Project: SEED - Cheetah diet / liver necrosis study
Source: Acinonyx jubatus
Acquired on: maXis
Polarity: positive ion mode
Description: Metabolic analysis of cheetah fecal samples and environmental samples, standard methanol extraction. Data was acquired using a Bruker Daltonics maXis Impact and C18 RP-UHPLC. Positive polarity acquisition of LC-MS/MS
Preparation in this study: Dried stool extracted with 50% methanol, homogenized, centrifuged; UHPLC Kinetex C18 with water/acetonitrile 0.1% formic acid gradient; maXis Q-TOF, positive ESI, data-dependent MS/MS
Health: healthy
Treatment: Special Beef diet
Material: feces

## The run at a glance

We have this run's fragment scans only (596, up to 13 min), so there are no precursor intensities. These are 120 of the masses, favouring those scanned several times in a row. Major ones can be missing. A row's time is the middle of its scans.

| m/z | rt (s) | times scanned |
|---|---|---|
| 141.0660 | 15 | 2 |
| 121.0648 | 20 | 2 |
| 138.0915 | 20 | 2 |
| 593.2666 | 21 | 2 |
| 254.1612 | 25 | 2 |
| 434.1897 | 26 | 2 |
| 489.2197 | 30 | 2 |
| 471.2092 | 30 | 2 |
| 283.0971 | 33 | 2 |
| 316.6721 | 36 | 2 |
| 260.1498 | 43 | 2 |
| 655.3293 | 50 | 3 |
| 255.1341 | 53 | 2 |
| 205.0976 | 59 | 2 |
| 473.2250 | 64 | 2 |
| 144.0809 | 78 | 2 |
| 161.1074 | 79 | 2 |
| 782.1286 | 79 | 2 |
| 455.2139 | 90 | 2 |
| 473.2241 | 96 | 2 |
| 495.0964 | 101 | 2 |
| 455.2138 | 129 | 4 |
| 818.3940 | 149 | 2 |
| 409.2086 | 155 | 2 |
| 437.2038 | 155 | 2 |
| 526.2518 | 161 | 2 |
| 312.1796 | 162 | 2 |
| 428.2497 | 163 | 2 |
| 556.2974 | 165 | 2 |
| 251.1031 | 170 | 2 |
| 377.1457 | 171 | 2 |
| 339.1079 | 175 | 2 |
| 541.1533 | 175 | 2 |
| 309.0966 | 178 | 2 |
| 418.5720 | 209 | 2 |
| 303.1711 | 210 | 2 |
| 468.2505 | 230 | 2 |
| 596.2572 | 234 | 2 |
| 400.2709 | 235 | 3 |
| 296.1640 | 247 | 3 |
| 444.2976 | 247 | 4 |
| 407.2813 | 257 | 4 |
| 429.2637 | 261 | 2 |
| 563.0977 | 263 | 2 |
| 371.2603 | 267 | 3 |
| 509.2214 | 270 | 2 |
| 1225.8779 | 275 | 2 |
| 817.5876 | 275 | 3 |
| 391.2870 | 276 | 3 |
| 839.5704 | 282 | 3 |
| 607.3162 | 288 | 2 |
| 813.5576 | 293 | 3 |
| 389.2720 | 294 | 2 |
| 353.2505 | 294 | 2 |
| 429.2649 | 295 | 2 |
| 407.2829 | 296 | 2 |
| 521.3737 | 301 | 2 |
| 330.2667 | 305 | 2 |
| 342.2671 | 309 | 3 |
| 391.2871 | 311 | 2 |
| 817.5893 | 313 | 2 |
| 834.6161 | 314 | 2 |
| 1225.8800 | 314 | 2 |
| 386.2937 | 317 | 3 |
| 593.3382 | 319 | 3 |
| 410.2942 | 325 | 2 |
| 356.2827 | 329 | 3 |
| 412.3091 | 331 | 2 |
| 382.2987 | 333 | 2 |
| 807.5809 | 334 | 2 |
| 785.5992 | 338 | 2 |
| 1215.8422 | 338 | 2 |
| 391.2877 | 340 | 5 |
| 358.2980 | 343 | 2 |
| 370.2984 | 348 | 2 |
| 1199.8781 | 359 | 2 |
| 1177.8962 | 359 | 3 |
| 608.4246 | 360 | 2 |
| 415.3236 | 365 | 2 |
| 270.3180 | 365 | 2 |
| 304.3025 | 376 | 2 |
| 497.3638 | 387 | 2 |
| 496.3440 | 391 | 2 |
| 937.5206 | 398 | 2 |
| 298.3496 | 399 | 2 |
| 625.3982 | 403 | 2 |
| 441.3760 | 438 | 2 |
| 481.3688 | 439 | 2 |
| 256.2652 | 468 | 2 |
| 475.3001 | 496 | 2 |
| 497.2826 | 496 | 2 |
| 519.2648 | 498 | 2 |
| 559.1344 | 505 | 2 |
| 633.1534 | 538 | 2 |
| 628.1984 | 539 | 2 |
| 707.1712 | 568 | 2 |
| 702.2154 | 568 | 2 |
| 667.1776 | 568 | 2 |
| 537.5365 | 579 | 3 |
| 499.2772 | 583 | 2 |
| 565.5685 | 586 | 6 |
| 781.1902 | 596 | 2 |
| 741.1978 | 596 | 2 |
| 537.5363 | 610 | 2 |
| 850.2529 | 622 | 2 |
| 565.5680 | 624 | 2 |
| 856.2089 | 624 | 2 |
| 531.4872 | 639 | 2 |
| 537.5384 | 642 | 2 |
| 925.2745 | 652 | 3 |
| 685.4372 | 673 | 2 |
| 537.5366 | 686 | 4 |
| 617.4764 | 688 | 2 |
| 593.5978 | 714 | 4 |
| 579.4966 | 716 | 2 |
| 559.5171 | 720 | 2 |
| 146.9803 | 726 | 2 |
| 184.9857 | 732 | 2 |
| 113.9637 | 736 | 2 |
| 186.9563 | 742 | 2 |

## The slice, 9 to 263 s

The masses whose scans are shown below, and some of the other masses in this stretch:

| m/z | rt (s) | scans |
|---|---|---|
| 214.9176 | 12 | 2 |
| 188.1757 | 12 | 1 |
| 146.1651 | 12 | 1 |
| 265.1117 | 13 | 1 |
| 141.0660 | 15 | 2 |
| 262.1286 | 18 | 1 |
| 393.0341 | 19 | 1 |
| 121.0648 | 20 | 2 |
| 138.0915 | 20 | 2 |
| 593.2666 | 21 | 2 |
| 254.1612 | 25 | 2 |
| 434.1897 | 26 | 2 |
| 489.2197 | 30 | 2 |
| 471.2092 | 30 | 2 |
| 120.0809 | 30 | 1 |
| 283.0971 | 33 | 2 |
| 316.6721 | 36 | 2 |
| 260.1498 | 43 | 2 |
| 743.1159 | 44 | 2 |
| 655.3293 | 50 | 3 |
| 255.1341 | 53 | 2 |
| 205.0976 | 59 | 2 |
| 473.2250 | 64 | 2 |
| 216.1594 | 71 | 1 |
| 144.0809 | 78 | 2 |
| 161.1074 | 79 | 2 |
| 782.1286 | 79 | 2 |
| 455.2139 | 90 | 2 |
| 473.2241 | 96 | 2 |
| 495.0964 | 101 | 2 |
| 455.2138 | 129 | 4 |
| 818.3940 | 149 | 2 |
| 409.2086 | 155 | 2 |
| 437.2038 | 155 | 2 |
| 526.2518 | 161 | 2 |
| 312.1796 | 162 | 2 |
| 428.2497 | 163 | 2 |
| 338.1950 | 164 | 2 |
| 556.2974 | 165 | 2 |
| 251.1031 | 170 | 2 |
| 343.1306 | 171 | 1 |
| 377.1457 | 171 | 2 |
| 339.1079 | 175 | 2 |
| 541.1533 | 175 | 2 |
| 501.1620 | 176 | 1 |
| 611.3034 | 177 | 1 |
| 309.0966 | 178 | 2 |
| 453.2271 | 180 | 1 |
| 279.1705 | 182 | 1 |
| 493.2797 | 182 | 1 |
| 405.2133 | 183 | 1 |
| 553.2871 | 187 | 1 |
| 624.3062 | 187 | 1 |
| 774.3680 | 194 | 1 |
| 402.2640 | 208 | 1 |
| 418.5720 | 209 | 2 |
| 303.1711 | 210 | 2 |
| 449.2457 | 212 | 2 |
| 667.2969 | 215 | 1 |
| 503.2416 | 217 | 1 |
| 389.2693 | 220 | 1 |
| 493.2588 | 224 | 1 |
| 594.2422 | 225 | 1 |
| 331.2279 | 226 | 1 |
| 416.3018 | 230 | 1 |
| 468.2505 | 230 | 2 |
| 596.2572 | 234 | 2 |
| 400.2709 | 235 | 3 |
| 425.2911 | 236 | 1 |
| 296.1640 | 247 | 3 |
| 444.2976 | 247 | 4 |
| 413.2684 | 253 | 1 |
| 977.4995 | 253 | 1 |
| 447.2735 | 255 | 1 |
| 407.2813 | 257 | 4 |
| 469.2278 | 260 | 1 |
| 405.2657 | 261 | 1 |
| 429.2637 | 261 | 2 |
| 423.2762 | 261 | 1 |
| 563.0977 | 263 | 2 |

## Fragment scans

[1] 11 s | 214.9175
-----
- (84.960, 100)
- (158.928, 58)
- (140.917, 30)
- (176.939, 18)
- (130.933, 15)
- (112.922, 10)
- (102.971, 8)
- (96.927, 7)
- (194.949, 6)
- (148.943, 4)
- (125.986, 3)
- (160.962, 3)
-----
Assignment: Reads as inorganic or metal-containing ion. (p = 0.80)

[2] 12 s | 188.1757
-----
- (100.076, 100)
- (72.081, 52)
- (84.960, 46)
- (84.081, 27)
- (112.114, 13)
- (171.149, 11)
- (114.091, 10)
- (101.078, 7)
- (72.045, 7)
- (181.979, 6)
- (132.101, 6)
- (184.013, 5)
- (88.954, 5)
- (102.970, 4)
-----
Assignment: [M+H]+ of C9H21N3O, probably N1-Acetylspermidine, CC(=O)NCCCNCCCCN. (p = 0.83).
Structure candidates for C9H21N3O [M+H]+, most likely first: N1-Acetylspermidine, CC(=O)NCCCNCCCCN: 0.83 | other: 0.17
Peak assignments: 171.149 C9H19N2O+ | 114.091 C6H12NO+ | 112.114 C7H14N+ | 100.076 C5H10NO+ from *CCCNC(C)=O | 84.081 C5H10N+ | 72.081 C4H10N+ from *CCCCN | 72.045 C3H6NO+

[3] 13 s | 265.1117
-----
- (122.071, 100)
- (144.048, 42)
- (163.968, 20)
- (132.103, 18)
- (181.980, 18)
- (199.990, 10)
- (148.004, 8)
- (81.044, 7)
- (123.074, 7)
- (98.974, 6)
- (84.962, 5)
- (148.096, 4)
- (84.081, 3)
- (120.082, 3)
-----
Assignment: Ion formula C12H17N4OS+; adduct and structure open. (p = 0.96). Class: Diazines.
Peak assignments: 144.048 C6H10NOS+ | 122.071 C6H8N3+ | 81.044 C4H5N2+

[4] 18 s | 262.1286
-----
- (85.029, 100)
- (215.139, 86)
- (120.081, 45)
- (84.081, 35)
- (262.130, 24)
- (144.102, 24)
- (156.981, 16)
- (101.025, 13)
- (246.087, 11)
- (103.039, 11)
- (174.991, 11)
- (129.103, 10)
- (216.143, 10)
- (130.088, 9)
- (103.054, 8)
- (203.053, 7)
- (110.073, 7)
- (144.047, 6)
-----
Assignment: Probably CAR 4:1;O2, C11H19NO6, as [M+H]+. (p = 0.71).
Peak assignments: 262.130 C11H20NO6+ precursor | 144.102 C7H14NO2+ | 130.088 C6H12NO2+ | 120.081 C8H10N+ | 103.054 C8H7+ | 103.039 C4H7O3+ | 101.025 C4H5O3+ | 85.029 C4H5O2+ | 84.081 C5H10N+

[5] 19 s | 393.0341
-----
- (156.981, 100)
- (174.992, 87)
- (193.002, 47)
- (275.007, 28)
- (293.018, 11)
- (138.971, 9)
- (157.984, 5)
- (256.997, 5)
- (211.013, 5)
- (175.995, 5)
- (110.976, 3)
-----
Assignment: Candidate ion formulas, none certain: C12H14N2O11P+ 0.13.

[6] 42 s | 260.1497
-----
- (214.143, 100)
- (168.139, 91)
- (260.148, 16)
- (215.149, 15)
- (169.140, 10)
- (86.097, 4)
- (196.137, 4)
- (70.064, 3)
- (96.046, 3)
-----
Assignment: Likely formula C12H21NO5 ([M+H]+, ion C12H22NO5+). (p = 0.85). Class: Carboxylic acids and derivatives.
Peak assignments: 260.148 C12H22NO5+ precursor | 214.143 C11H20NO3+ | 168.139 C10H18NO+ | 86.097 C5H12N+

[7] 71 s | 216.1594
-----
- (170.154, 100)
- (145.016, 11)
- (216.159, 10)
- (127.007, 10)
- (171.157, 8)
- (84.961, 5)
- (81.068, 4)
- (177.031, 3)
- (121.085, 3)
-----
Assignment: Tentative composition C11H22NO3+. (p = 0.50).
Peak assignments: 216.159 C11H22NO3+ precursor | 170.154 C10H20NO+

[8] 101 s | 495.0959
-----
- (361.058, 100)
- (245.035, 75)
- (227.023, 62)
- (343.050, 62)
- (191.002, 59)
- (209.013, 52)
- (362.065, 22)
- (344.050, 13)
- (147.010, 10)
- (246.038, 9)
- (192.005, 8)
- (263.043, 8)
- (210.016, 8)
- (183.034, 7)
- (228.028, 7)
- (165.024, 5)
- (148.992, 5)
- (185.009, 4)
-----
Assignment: Candidate ion formulas, none certain: C22H23O11S+ 0.24.

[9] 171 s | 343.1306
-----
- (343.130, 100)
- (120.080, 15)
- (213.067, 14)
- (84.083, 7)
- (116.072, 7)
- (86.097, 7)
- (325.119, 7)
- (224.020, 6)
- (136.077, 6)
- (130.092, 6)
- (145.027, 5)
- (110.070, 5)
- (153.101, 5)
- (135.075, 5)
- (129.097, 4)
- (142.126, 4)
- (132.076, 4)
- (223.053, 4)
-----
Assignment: Mass differences fit H2O to 325.119. Low-mass fragments fit 116.072 C5H10NO2+, 86.097 C5H12N+, 84.083 C5H10N+.

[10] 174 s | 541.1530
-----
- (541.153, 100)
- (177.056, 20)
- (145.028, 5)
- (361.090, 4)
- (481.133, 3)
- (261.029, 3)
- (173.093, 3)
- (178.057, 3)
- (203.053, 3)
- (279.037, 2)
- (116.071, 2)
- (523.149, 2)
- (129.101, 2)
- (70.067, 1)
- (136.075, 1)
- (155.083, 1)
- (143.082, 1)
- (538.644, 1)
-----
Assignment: Likely formula C22H30O14 ([M+Na]+, ion C22H30NaO14+). (p = 0.90).
Peak assignments: 541.153 C22H30NaO14+ precursor | 523.149 C22H28NaO13+ | 481.133 C20H26NaO12+ | 361.090 C16H18NaO8+ | 203.053 C6H12NaO6+ | 177.056 C10H9O3+ | 173.093 C10H14NaO+

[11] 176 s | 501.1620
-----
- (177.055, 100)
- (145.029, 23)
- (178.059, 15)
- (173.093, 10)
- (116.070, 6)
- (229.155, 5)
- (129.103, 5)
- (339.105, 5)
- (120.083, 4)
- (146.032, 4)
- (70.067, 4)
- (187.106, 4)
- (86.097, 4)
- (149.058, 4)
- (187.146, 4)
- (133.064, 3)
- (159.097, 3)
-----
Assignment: Mass differences fit C12H20O10 to 177.055. Low-mass fragments fit 116.070 C5H10NO2+.

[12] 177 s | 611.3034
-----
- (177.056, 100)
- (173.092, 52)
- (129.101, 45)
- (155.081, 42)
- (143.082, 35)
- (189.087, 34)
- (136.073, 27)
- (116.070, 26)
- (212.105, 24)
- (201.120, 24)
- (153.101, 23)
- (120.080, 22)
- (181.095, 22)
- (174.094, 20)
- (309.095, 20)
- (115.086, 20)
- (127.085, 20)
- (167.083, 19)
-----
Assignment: Tentative composition C27H43N6O10+. This scan alone may not settle the call. (p = 0.67).
Peak assignments: 212.105 C9H14N3O3+ | 177.056 C10H9O3+ | 173.092 C7H13N2O3+ | 167.083 C8H11N2O2+ | 143.082 C6H11N2O2+ | 136.073 C3H10N3O3+ | 120.080 C8H10N+

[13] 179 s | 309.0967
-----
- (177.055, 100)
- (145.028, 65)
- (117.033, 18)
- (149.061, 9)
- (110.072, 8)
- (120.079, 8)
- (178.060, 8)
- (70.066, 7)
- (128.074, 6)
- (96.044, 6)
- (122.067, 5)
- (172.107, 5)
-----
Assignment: Likely formula C15H16O7 ([M+H]+, ion C15H17O7+). (p = 0.88).
Peak assignments: 177.055 C10H9O3+ | 149.061 C9H9O2+ | 145.028 C9H5O2+ | 117.033 C8H5O+

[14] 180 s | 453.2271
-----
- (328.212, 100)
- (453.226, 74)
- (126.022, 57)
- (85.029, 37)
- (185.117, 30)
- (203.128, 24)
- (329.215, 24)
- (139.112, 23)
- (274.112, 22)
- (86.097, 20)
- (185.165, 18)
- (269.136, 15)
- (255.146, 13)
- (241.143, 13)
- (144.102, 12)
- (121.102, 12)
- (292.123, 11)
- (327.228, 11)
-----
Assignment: Likely formula C19H36N2O8S ([M+H]+, ion C19H37N2O8S+). (p = 0.86).
Structure candidates for C19H36N2O8S [M+H]+, most likely first: C[N+](C)(C)CC(CC(=O)[O-])OC(=O)CCCCCCCCC(=O)NCCS(=O)(=O)O (in silico): 0.21 | other: 0.79
Peak assignments: 453.226 C19H37N2O8S+ precursor | 328.212 C17H30NO5+ | 327.228 C17H31N2O4+ | 292.123 C12H22NO5S+ | 274.112 C12H20NO4S+ | 269.136 C9H21N2O7+ | 255.146 C10H23O7+ | 241.143 C13H21O4+ | 203.128 C10H19O4+ | 185.165 C10H21N2O+ | 185.117 C10H17O3+ | 144.102 C7H14NO2+ | 139.112 C9H15O+ | 126.022 C2H8NO3S+ | 121.102 C9H13+ | 86.097 C5H12N+ | 85.029 C4H5O2+

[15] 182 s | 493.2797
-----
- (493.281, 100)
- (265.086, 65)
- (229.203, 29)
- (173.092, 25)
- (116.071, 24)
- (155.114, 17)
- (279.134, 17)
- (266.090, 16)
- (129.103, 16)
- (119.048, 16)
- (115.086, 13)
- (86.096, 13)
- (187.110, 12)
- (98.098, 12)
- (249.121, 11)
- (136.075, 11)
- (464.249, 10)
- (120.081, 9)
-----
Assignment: Tentative composition C28H37N4O4+. This scan alone may not settle the call. (p = 0.54).
Structure candidates for C28H36N4O4 [M+H]+, most likely first: O=C1C2c3cc(ccc3OC2c2ccc(O)cc2)C2CC(O)=NCCCN1CCCCNCCCN2: 0.12 | O=C1CC2NCCCNCCCCN(CCCN1)C(=O)C=Cc1ccc(O)c(c1)Oc1ccc2cc1: 0.07 | O=C1CC2NCCCNCCCCN(CCCN1)C(=O)C1c3c(cccc32)OC1c1ccc(O)cc1: 0.07 | other: 0.74
Peak assignments: 493.281 C28H37N4O4+ precursor | 279.134 C14H19N2O4+ | 265.086 C17H13O3+ | 229.203 C11H25N4O+ | 187.110 C8H15N2O3+ | 173.092 C7H13N2O3+ | 129.103 C6H13N2O+ | 120.081 C8H10N+ | 116.071 C5H10NO2+ | 115.086 C5H11N2O+ | 98.098 C6H12N+ | 86.096 C5H12N+

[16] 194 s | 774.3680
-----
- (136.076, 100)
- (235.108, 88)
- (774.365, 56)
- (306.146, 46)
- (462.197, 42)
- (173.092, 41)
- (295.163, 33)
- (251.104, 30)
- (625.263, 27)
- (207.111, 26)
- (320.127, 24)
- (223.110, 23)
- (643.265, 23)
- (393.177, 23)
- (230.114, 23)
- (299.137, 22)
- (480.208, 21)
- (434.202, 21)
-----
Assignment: Likely formula C36H51N7O12 ([M+H]+, ion C36H52N7O12+). (p = 0.93).
Structure candidates for C36H51N7O12 [M+H]+, most likely first: CC(C)CC(NC(=O)C(Cc1ccc(O)cc1)NC(=O)C(CO)NC(=O)C(CO)NC(=O)C(C)NC(=O)C(C)NC(=O)C(N)Cc1ccc(O)cc1)C(=O)O (in silico): 0.15 | other: 0.85
Peak assignments: 774.365 C36H52N7O12+ precursor | 643.265 C31H39N4O11+ | 295.163 C10H23N4O6+ | 235.108 C12H15N2O3+ | 223.110 C11H15N2O3+ | 136.076 C8H10NO+

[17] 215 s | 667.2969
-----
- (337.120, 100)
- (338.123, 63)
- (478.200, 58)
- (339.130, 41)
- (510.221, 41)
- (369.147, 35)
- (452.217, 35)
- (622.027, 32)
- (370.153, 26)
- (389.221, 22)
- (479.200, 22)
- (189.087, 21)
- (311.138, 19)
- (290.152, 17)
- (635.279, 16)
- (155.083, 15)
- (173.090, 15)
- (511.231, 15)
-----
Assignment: Likely formula C34H42N4O10 ([M+H]+, ion C34H43N4O10+). (p = 0.89).
Structure candidates for C34H42N4O10 [M+H]+, most likely first: COC(=O)C1C(=O)c2c([nH]c(CC3NC(=O)C(C)=C3CCO)c2C)C1c1[nH]c(CC2NC(=O)C(C(O)CO)=C2C)c(C)c1CCC(=O)O (in silico): 0.16 | other: 0.84
Peak assignments: 635.279 C33H39N4O9+ | 510.221 C27H32N3O7+ | 479.200 C23H31N2O9+ | 290.152 C15H20N3O3+ | 189.087 C7H13N2O4+ | 155.083 C7H11N2O2+

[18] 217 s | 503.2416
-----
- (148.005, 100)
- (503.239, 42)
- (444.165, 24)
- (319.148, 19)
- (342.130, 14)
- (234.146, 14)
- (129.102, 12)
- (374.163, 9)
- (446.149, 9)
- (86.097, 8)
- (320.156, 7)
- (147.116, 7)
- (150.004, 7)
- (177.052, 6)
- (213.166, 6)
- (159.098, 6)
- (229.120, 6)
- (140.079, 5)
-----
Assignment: Likely formula C21H40N2O8S ([M+Na]+, ion C21H40N2NaO8S+). (p = 0.90).
Structure candidates for C21H40N2O8S [M+Na]+, most likely first: C[N+](C)(C)CC(CC(=O)[O-])OC(=O)CCCCCCCCCCC(=O)NCCS(=O)(=O)O (in silico): 0.22 | other: 0.78
Peak assignments: 503.239 C21H40N2NaO8S+ precursor | 444.165 C18H31NNaO8S+ | 320.156 C14H26NO5S+ | 234.146 C12H21NNaO2+ | 150.004 C3H4NO6+ | 129.102 C6H13N2O+ | 86.097 C5H12N+

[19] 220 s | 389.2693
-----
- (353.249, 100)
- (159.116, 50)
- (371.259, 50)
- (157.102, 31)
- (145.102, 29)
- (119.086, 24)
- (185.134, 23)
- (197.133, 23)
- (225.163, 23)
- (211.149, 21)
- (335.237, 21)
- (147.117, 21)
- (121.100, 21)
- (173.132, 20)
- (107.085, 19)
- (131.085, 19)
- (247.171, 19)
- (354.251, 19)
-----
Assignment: Likely formula C24H40O6 ([M+H-2H2O]+, ion C24H37O4+). (p = 0.81). Class: Steroids and steroid derivatives.
Structure candidates, most likely first: 3beta,7alpha,12alpha-Trihydroxychol-5-en-24-oic Acid, CC(CCC(=O)O)C1CCC2C3C(O)C=C4CC(O)CCC4(C)C3CC(O)C12C as [M+H-H2O]+: 0.11 | CC(CCC(=O)O)C1CCC2C3C(O)C(O)C4CC(O)CCC4(C)C3CC(O)C12C as [M+H-2H2O]+: 0.05 | CC(CCC(=O)O)C1CCC2C3C(=O)C(O)C4CC(O)CCC4(C)C3CCC12C as [M+H-H2O]+: 0.04 | other: 0.80
Peak assignments: 371.259 C24H35O3+ | 353.249 C24H33O2+ | 335.237 C24H31O+ | 247.171 C16H23O2+ | 225.163 C17H21+ | 211.149 C16H19+ | 197.133 C15H17+ | 185.134 C14H17+ | 173.132 C13H17+ | 159.116 C12H15+ | 157.102 C12H13+ | 147.117 C11H15+ | 145.102 C11H13+ | 131.085 C10H11+ | 119.086 C9H11+ | 107.085 C8H11+

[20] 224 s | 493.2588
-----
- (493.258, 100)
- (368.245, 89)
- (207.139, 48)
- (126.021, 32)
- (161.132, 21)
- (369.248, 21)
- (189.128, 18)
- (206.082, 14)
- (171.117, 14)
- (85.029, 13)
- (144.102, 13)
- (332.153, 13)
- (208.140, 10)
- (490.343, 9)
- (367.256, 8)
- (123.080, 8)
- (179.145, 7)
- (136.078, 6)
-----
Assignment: Low-mass fragments fit 85.029 C4H5O2+.

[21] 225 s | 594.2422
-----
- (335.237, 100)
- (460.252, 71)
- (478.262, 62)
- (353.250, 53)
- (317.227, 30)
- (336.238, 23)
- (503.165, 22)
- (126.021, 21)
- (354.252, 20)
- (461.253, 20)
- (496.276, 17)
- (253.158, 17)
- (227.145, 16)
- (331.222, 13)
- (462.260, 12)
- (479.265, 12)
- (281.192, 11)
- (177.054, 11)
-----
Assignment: Likely formula C26H43NO10S2 ([M+H]+, ion C26H44NO10S2+). (p = 0.82). Class: Steroids and steroid derivatives.
Structure candidates for C26H43NO10S2 [M+H]+, most likely first: CC(CCC(=O)NCCS(=O)(=O)O)C1CCC2C3C(=O)CC4CC(OS(=O)(=O)O)CCC4(C)C3CC(O)C12C (in silico): 0.04 | CC(CCC(=O)NCCS(=O)(=O)O)C1CCC2C3C(OS(=O)(=O)O)CC4CC(=O)CCC4(C)C3CC(O)C12C (in silico): 0.03 | CC(CCC(=O)NCCS(=O)(=O)O)C1CCC2C3C(O)CC4CC(=O)CCC4(C)C3CC(OS(=O)(=O)O)C12C (in silico): 0.03 | other: 0.90
Peak assignments: 496.276 C26H42NO6S+ | 335.237 C24H31O+ | 317.227 C24H29+ | 253.158 C18H21O+ | 177.054 C10H9O3+ | 126.021 C2H8NO3S+

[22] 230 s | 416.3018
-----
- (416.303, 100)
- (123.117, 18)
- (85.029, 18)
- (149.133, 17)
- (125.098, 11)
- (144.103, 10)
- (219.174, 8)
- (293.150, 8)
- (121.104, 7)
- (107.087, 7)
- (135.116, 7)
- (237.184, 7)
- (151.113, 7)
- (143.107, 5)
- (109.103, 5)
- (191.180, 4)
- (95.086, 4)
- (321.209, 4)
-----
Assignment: [M+H]+ of CAR 15:1;O2, C22H41NO6 (rule-based lipid annotation).
Peak assignments: 416.303 C22H42NO6+ precursor | 321.209 C19H29O4+ | 237.184 C15H25O2+ | 219.174 C15H23O+ | 191.180 C14H23+ | 151.113 C10H15O+ | 149.133 C11H17+ | 144.103 C7H14NO2+ | 143.107 C8H15O2+ | 135.116 C10H15+ | 125.098 C8H13O+ | 123.117 C9H15+ | 109.103 C8H13+ | 107.087 C8H11+ | 95.086 C7H11+ | 85.029 C4H5O2+

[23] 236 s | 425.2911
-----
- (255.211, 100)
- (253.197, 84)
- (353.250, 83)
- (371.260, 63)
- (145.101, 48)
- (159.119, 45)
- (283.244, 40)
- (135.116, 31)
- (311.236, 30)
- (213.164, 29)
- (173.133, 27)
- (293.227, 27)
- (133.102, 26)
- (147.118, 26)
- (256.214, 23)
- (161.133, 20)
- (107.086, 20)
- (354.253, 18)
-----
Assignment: Likely formula C24H40O6 ([M+H]+, ion C24H41O6+). (p = 0.91). Class: Steroids and steroid derivatives.
Peak assignments: 371.260 C24H35O3+ | 353.250 C24H33O2+ | 311.236 C22H31O+ | 293.227 C22H29+ | 283.244 C21H31+ | 213.164 C16H21+ | 173.133 C13H17+ | 161.133 C12H17+ | 159.119 C12H15+ | 147.118 C11H15+ | 145.101 C11H13+ | 135.116 C10H15+ | 133.102 C10H13+ | 107.086 C8H11+

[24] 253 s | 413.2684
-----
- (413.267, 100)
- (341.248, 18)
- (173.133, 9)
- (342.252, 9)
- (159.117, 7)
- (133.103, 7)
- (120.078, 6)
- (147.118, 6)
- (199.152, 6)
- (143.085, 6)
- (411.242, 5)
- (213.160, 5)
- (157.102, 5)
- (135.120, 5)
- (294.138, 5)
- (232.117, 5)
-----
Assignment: Likely formula C24H38O4 ([M+Na]+, ion C24H38NaO4+). (p = 0.75). Class: Steroids and steroid derivatives. Another ion of the same compound would help confirm this.
Peak assignments: 413.267 C24H38NaO4+ precursor | 173.133 C13H17+ | 159.117 C12H15+ | 157.102 C12H13+ | 147.118 C11H15+ | 133.103 C10H13+

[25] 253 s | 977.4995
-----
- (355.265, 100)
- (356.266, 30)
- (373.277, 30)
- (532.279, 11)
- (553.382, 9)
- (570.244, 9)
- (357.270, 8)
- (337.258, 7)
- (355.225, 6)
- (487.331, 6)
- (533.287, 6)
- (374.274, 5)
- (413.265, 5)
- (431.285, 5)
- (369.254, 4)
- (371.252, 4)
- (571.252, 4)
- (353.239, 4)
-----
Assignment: Tentative composition C48H81O16S2+. (p = 0.76).
Peak assignments: 355.225 C23H31O3+

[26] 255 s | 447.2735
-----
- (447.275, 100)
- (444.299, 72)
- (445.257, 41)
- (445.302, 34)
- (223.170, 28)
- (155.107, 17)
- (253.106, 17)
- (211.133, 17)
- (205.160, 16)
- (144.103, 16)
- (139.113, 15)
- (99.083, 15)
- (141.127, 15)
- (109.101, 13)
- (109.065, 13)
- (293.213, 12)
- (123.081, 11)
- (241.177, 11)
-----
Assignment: No annotation.

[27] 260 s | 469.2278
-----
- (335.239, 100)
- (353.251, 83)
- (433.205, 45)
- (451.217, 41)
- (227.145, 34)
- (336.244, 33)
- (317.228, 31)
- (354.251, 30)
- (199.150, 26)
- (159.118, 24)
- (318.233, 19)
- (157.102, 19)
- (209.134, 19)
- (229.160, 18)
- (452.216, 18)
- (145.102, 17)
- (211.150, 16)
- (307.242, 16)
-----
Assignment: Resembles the [M+H-2H2O]+ spectrum of 3alpha,6beta,7beta,12alpha-Tetrahydroxy-5beta-cholan-24-oic Acid (CC(CCC(=O)O)C1CCC2C3C(O)C(O)C4CC(O)CCC4(C)C3CC(O)C12C, m/z 389.2686); the precursor differs by +O3S. (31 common, 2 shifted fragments) That gives C24H37O7S+. Treat the relationship as a lead only.
Peak assignments: 451.217 C24H35O6S+ | 433.205 C24H33O5S+ | 353.251 C21H37O2S+ | 335.239 C21H35OS+ | 317.228 C21H33S+ | 307.242 C23H31+ | 229.160 C16H21O+ | 209.134 C16H17+ | 199.150 C15H19+ | 159.118 C12H15+ | 157.102 C12H13+ | 145.102 C11H13+

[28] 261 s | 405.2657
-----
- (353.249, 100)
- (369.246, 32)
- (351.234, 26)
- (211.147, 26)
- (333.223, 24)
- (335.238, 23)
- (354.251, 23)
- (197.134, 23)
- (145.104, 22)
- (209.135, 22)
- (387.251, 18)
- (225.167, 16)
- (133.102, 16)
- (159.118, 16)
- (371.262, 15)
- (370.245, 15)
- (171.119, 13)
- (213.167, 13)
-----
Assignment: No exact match. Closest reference: 1beta-Hydroxycholic acid, CC(CCC(=O)O)C1CCC2C3C(O)CC4CC(O)CC(O)C4(C)C3CC(O)C12C ([M+H-2H2O]+ 389.2686), shifted by +15.9949 (+O). (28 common, 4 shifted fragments) Ion formula C24H37O5+. Treat the relationship as a lead only.
Peak assignments: 387.251 C24H35O4+ | 369.246 C24H33O3+ | 351.234 C24H31O2+ | 333.223 C24H29O+ | 225.167 C17H21+ | 211.147 C16H19+ | 209.135 C16H17+ | 197.134 C15H17+ | 171.119 C13H15+ | 159.118 C12H15+ | 133.102 C10H13+

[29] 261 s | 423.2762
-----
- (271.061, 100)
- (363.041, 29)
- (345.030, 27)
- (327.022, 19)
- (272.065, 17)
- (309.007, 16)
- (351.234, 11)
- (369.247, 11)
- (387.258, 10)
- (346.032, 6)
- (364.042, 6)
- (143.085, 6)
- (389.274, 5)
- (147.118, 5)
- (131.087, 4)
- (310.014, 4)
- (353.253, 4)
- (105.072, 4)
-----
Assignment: Tentative composition C24H39O6+. Another ion of the same compound would help confirm this. Some main peaks are unassigned, so the spectrum may be mixed.

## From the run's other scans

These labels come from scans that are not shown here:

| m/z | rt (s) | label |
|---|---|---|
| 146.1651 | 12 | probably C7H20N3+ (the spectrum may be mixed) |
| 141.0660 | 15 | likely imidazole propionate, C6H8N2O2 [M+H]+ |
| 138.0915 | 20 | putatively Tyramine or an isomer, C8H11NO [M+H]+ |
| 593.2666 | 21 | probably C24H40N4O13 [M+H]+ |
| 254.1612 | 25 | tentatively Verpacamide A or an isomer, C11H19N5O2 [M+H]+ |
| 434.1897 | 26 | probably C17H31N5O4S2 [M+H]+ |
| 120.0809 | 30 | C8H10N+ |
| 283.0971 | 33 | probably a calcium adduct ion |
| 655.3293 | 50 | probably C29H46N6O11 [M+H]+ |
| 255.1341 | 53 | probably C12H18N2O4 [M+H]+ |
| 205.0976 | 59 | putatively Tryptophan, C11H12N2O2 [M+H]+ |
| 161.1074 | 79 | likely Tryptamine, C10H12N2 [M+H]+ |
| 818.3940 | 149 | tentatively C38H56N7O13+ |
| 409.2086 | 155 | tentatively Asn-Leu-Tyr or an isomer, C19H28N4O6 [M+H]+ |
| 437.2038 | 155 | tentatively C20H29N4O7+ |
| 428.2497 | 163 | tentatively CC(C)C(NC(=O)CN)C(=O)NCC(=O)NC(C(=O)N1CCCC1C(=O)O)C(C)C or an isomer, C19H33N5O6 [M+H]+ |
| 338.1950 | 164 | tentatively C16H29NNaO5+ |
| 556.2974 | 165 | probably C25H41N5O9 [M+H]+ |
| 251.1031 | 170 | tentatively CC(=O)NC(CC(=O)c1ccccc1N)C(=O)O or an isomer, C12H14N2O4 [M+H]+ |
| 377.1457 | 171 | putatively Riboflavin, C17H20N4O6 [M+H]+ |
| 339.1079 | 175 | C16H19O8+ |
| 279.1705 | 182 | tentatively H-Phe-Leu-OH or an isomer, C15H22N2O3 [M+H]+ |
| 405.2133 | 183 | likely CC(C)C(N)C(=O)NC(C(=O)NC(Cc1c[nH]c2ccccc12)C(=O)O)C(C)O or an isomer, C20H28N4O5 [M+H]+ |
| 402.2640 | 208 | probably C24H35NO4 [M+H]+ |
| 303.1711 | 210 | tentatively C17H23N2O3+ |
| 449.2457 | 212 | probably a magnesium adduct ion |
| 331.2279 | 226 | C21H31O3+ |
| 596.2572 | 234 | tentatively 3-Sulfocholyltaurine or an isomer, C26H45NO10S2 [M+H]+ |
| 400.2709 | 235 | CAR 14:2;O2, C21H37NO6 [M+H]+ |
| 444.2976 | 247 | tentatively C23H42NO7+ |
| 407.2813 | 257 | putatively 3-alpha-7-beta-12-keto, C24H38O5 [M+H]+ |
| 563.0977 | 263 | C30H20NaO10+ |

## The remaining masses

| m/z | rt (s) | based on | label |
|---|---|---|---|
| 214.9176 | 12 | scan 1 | probably an inorganic or metal-containing ion |
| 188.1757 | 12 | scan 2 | likely N1-Acetylspermidine, C9H21N3O [M+H]+ |
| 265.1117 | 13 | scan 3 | C12H17N4OS+ |
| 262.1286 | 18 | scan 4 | likely CAR 4:1;O2, C11H19NO6 [M+H]+ |
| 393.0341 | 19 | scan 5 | no label |
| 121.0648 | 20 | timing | probably [M+H-NH3]+ of the molecule that gives 138.0915 (putatively Tyramine or an isomer) |
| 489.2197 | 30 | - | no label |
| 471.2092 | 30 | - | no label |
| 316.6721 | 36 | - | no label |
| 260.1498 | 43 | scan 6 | probably C12H21NO5 [M+H]+ |
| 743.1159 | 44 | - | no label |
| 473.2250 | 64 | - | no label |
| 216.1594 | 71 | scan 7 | tentatively C11H22NO3+ |
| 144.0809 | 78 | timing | probably [M+H-NH3]+ of the molecule that gives 161.1074 (likely Tryptamine) |
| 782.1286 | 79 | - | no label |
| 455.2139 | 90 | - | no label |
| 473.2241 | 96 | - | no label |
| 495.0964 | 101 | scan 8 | no label |
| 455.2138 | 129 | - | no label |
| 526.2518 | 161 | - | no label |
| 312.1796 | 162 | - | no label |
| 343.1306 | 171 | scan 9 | no label |
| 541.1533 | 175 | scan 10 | probably C22H30O14 [M+Na]+ |
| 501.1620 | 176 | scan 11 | no label |
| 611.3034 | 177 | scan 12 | tentatively C27H43N6O10+ |
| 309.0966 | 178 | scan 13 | probably C15H16O7 [M+H]+ |
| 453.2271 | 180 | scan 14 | probably C19H36N2O8S [M+H]+ |
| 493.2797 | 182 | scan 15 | tentatively C28H37N4O4+ |
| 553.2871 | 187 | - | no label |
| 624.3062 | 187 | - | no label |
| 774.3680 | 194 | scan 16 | probably C36H51N7O12 [M+H]+ |
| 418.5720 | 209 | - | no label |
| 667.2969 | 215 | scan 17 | probably C34H42N4O10 [M+H]+ |
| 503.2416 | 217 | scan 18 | probably C21H40N2O8S [M+Na]+ |
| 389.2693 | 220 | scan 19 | probably C24H40O6 [M+H-2H2O]+ |
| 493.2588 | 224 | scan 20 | no label |
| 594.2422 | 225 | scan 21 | probably C26H43NO10S2 [M+H]+ |
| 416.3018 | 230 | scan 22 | CAR 15:1;O2, C22H41NO6 [M+H]+ |
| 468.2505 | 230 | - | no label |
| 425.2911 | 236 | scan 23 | probably C24H40O6 [M+H]+ |
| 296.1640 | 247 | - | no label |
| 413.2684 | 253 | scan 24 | probably C24H38O4 [M+Na]+ |
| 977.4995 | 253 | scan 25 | tentatively C48H81O16S2+ |
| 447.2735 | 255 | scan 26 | no label |
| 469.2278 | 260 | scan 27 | C24H37O7S+ |
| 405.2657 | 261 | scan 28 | C24H37O5+ |
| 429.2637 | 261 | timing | probably [M+Na]+ of the molecule that gives 407.2813 (putatively 3-alpha-7-beta-12-keto) |
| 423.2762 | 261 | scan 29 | tentatively C24H39O6+ (the spectrum may be mixed) |

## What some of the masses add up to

- At 20 s, 2 masses probably come from one molecule, putatively Tyramine or an isomer (C8H11NO): 138.0915 [M+H]+ and 121.0648 [M+H-NH3]+.
- At 79 s, 2 masses probably come from one molecule, likely Tryptamine (C10H12N2): 161.1074 [M+H]+ and 144.0809 [M+H-NH3]+.
- At 257 s, 2 masses probably come from one molecule, putatively 3-alpha-7-beta-12-keto (C24H38O5): 407.2813 [M+H]+ and 429.2637 [M+Na]+.